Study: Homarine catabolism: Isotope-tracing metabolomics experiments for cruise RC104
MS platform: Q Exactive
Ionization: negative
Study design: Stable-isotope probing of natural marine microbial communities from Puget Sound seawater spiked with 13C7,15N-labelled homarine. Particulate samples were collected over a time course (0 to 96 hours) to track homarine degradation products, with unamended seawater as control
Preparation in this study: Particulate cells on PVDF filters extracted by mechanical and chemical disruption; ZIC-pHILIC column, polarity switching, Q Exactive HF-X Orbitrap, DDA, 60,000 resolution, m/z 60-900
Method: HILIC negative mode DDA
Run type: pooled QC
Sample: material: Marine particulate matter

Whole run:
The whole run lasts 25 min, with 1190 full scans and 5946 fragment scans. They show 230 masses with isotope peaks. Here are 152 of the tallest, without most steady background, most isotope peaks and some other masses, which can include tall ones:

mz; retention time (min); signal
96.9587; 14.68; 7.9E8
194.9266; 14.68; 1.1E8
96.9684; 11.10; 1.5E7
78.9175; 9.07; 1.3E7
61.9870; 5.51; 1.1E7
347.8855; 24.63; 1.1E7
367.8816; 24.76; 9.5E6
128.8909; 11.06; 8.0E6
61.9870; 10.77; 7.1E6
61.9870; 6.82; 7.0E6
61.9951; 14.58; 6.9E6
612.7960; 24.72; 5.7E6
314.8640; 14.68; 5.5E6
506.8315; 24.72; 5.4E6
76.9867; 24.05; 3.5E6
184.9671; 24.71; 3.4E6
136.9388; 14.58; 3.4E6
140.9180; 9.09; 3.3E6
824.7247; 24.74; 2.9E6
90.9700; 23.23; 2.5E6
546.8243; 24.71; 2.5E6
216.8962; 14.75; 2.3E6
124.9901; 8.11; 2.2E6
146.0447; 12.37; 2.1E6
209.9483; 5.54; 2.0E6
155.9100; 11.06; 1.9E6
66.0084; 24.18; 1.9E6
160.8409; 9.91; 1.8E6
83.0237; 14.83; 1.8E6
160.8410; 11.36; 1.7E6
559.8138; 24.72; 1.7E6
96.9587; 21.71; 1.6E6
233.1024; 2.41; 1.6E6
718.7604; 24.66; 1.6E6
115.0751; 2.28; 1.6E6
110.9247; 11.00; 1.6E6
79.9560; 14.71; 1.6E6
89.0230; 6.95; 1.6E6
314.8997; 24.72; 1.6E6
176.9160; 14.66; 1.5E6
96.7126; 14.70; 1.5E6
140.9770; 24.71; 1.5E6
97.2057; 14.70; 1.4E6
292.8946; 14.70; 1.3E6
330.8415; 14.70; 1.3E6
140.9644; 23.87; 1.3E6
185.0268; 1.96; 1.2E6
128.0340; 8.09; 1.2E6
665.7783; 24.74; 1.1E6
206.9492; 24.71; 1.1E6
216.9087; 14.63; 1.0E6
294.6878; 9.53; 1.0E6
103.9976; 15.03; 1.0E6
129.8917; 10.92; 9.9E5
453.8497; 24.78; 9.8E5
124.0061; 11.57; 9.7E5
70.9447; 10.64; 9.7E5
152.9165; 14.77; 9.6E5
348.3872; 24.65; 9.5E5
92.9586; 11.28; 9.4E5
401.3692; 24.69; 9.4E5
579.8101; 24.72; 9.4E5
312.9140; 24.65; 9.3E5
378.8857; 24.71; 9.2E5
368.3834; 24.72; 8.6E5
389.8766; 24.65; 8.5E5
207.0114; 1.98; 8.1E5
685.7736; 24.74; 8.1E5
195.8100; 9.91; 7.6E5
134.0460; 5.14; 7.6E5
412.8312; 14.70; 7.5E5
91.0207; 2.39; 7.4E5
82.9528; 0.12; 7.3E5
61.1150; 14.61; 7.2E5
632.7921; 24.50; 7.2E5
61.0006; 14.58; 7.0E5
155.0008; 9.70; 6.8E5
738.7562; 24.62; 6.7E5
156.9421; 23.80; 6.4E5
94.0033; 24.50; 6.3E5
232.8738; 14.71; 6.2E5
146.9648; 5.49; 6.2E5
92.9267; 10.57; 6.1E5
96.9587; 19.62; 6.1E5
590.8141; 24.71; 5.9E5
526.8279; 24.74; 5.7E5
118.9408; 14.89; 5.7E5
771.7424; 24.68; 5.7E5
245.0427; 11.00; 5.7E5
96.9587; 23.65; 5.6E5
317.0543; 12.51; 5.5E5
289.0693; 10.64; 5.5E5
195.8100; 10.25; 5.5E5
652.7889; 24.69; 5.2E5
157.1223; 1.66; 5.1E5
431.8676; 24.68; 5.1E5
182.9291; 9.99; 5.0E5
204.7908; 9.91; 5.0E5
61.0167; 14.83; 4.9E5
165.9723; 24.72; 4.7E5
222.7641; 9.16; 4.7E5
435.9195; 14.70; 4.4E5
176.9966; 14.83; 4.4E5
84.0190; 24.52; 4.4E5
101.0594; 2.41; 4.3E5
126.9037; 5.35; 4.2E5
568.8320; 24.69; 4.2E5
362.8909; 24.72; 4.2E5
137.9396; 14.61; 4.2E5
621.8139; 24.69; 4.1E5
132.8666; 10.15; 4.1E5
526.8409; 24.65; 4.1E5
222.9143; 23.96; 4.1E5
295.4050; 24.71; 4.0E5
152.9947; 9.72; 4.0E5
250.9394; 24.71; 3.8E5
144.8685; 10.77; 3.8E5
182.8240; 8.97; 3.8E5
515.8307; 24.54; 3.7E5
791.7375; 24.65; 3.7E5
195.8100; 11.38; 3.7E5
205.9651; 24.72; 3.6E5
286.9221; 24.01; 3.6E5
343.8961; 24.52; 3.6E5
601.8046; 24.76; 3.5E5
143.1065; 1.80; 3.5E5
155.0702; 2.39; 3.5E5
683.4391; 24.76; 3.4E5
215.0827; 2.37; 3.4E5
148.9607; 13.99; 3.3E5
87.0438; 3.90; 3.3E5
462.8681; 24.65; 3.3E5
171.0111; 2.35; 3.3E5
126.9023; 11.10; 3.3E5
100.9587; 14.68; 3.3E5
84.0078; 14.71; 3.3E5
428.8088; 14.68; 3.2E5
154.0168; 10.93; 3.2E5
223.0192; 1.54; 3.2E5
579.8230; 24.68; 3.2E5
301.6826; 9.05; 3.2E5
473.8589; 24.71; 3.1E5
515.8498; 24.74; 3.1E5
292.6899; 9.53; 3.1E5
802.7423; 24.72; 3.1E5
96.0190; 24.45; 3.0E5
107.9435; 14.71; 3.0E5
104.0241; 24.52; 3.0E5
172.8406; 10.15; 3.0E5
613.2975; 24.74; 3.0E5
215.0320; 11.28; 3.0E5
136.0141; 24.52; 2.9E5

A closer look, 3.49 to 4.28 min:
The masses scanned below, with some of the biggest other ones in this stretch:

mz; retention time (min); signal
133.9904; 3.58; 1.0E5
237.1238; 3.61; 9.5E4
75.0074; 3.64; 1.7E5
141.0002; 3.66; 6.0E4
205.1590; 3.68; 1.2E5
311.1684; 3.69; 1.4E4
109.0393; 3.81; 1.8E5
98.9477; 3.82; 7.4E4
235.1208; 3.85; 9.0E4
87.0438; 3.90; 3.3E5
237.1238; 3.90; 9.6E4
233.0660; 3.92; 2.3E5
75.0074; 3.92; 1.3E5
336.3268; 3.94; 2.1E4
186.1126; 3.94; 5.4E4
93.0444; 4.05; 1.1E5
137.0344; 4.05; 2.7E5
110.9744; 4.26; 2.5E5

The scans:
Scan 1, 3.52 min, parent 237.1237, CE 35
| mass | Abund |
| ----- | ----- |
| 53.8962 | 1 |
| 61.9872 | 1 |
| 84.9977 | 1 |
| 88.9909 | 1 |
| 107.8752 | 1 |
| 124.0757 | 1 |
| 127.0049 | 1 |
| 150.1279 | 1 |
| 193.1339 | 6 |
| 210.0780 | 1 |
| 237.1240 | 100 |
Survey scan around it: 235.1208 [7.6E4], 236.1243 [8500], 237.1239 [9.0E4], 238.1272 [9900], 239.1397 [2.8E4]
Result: Composition C12H17N2O3-; not identified further. A better scan would help confirm this.

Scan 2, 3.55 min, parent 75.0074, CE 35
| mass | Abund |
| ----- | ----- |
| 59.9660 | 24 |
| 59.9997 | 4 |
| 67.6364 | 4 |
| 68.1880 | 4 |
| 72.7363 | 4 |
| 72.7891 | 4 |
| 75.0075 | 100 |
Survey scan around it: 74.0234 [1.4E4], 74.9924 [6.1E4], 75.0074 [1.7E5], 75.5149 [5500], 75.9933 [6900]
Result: Likely inorganic or metal-containing ion. A better scan would help confirm this.

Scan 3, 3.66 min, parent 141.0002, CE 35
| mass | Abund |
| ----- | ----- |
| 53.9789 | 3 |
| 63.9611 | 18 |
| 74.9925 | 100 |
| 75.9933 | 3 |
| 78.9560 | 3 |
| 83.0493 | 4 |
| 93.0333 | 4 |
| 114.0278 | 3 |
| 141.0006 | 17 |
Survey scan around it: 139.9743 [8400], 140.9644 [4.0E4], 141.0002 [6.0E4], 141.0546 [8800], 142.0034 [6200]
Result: Likely inorganic or metal-containing ion. A better scan would help confirm this.

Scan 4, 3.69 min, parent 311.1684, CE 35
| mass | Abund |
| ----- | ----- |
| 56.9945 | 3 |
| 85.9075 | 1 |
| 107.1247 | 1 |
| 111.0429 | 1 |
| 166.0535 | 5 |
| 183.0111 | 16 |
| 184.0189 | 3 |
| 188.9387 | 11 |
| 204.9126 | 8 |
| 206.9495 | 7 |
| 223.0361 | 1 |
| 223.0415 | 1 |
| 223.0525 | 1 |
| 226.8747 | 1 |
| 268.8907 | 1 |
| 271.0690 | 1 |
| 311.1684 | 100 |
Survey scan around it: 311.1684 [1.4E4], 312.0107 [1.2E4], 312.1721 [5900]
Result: Ion C17H27O3S-, likely [M-H]- of C17H28O3S; structure open.

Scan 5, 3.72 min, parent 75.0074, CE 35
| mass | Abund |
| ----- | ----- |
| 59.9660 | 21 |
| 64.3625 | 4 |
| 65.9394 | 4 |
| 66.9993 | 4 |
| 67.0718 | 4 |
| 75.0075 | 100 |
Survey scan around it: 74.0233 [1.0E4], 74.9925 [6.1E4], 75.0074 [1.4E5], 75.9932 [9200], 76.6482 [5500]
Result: Likely inorganic or metal-containing ion.

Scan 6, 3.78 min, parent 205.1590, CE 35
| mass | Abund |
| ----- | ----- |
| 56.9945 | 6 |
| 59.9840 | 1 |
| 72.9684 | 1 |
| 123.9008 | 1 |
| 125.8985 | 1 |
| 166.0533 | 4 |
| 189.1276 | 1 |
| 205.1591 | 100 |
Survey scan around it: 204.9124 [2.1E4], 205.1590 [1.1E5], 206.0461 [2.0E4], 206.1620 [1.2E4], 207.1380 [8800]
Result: Tentative composition C14H21O-. May be an in-source fragment.

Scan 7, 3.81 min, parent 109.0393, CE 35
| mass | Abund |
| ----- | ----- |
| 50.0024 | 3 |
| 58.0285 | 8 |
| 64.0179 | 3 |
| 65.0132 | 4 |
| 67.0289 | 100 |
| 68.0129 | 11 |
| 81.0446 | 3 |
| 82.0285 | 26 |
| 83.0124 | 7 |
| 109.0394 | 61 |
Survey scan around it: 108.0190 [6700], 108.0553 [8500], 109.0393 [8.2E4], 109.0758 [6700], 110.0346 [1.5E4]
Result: Losses from the precursor: HCN to 82.0285, C2H2O to 67.0289.

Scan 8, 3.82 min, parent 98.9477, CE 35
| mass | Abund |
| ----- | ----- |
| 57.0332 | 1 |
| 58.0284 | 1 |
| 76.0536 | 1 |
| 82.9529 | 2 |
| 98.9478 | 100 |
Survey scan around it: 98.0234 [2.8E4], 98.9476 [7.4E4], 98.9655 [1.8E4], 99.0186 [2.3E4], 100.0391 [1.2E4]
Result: Likely inorganic or metal-containing ion. A better scan would help confirm this.

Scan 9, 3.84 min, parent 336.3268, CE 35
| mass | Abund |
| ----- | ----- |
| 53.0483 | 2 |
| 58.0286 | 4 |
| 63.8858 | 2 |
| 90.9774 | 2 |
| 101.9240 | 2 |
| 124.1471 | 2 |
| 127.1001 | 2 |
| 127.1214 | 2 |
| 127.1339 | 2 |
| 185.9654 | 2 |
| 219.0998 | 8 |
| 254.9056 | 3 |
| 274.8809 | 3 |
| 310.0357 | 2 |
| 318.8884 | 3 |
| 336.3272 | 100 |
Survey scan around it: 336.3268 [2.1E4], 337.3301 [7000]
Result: Tentative composition C22H42NO-. A better scan would help confirm this.

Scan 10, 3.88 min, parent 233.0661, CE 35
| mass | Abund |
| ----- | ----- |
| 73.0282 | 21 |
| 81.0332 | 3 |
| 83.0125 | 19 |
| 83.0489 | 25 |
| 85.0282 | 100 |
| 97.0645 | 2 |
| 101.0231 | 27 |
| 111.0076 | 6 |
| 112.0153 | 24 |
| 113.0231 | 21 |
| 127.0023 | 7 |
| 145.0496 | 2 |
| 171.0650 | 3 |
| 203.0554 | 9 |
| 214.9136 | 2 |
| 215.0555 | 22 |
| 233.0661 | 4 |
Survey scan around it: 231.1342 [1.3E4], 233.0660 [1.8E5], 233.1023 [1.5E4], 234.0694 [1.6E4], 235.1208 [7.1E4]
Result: Tentative composition C9H13O7-.

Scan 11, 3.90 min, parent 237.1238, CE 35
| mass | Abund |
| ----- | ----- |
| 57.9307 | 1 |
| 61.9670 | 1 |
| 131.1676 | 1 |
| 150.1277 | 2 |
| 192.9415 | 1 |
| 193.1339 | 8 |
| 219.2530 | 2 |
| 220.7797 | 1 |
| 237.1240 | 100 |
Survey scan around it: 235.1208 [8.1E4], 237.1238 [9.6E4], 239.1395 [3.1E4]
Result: Composition C12H17N2O3-; not identified further. A better scan would help confirm this.

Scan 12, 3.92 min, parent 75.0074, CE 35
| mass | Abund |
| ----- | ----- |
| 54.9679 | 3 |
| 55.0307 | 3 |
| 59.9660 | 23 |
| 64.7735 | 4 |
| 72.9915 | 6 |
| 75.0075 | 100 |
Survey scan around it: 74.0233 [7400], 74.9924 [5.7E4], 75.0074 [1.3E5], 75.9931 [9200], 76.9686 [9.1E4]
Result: Likely inorganic or metal-containing ion.

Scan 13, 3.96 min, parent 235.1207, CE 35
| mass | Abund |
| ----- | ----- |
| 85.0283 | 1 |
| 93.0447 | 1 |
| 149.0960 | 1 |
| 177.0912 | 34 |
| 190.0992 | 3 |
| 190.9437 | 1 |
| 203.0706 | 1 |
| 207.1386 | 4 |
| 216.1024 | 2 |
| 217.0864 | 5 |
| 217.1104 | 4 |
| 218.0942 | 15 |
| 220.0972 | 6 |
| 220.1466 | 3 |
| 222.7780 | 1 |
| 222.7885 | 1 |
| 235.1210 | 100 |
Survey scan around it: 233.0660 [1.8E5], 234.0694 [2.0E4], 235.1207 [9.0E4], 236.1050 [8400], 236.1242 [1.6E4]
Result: Losses from the precursor: NH3 to 218.0942, H2O to 217.1104.

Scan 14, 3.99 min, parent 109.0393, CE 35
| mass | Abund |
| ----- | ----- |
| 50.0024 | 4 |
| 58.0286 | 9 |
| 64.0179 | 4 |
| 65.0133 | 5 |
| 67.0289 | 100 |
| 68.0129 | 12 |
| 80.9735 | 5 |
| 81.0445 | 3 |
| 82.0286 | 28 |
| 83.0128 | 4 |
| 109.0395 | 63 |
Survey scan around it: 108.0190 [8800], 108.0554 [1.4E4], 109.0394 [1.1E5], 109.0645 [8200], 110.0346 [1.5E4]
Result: Losses from the precursor: HCN to 82.0286, C2H2O to 67.0289.

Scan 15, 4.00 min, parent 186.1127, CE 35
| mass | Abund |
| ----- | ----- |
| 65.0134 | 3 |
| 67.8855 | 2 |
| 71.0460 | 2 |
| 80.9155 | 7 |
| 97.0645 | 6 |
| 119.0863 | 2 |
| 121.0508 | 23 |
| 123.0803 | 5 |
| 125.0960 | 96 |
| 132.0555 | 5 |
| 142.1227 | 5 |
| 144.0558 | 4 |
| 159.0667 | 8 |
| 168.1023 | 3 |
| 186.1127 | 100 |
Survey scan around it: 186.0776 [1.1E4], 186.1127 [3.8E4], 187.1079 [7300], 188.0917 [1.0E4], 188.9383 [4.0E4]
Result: Ion C9H16NO3-, likely [M-H]- of C9H17NO3; structure open.

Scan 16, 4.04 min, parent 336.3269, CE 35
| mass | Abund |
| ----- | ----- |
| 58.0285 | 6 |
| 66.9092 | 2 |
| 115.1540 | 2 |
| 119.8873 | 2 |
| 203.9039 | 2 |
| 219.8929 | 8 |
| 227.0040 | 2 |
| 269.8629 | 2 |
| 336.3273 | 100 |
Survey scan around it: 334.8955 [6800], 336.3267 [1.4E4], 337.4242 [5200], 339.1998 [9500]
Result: Tentative composition C22H42NO-. A better scan would help confirm this.

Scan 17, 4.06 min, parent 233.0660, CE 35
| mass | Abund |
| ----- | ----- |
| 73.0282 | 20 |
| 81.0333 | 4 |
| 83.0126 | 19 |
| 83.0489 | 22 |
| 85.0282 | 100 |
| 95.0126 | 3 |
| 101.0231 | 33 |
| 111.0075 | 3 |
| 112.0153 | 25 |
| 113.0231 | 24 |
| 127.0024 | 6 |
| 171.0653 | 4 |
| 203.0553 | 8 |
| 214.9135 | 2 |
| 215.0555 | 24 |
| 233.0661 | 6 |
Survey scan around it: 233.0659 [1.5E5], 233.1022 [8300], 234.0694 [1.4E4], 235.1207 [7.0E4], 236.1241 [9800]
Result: Tentative composition C9H13O7-.

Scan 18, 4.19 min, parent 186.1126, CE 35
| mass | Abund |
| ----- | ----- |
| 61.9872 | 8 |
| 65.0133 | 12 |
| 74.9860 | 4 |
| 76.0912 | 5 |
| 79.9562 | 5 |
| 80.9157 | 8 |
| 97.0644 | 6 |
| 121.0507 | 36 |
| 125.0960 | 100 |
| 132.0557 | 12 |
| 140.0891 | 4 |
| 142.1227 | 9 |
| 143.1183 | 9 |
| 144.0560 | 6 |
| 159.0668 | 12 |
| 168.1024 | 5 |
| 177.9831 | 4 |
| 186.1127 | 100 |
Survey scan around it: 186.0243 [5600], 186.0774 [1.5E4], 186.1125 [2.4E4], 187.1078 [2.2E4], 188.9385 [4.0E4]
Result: Ion C9H16NO3-, likely [M-H]- of C9H17NO3; structure open.

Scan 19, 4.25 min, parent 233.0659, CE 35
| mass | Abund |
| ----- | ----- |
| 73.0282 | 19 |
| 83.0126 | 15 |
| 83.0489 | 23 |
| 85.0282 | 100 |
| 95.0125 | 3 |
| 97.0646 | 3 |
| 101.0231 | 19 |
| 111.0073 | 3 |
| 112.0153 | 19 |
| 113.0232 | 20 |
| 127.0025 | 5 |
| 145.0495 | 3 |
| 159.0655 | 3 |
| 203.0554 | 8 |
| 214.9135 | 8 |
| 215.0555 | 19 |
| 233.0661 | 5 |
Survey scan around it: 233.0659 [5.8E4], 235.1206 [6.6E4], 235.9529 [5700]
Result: Tentative composition C9H13O7-.

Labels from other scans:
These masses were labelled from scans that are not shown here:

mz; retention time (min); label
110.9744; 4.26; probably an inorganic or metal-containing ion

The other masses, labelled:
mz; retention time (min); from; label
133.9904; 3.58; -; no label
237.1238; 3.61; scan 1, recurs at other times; probably C12H17N2O3- (perhaps background, or a peak's tail)
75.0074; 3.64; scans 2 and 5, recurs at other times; probably an inorganic or metal-containing ion (perhaps background, or a peak's tail)
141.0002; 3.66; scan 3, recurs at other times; probably an inorganic or metal-containing ion (perhaps background, or a peak's tail)
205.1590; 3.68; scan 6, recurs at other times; tentatively C14H21O- (perhaps background, or a peak's tail)
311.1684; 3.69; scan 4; probably C17H28O3S [M-H]-
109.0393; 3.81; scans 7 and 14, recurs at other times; no label (perhaps background, or a peak's tail)
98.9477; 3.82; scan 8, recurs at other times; probably an inorganic or metal-containing ion (perhaps background, or a peak's tail)
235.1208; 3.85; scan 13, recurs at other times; no label (perhaps background, or a peak's tail)
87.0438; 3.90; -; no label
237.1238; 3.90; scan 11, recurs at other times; probably C12H17N2O3- (perhaps background, or a peak's tail)
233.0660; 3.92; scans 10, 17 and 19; tentatively C9H13O7-
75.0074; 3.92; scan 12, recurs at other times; probably an inorganic or metal-containing ion (perhaps background, or a peak's tail)
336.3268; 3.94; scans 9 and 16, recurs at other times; tentatively C22H42NO- (perhaps background, or a peak's tail)
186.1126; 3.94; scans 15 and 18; probably C9H17NO3 [M-H]-
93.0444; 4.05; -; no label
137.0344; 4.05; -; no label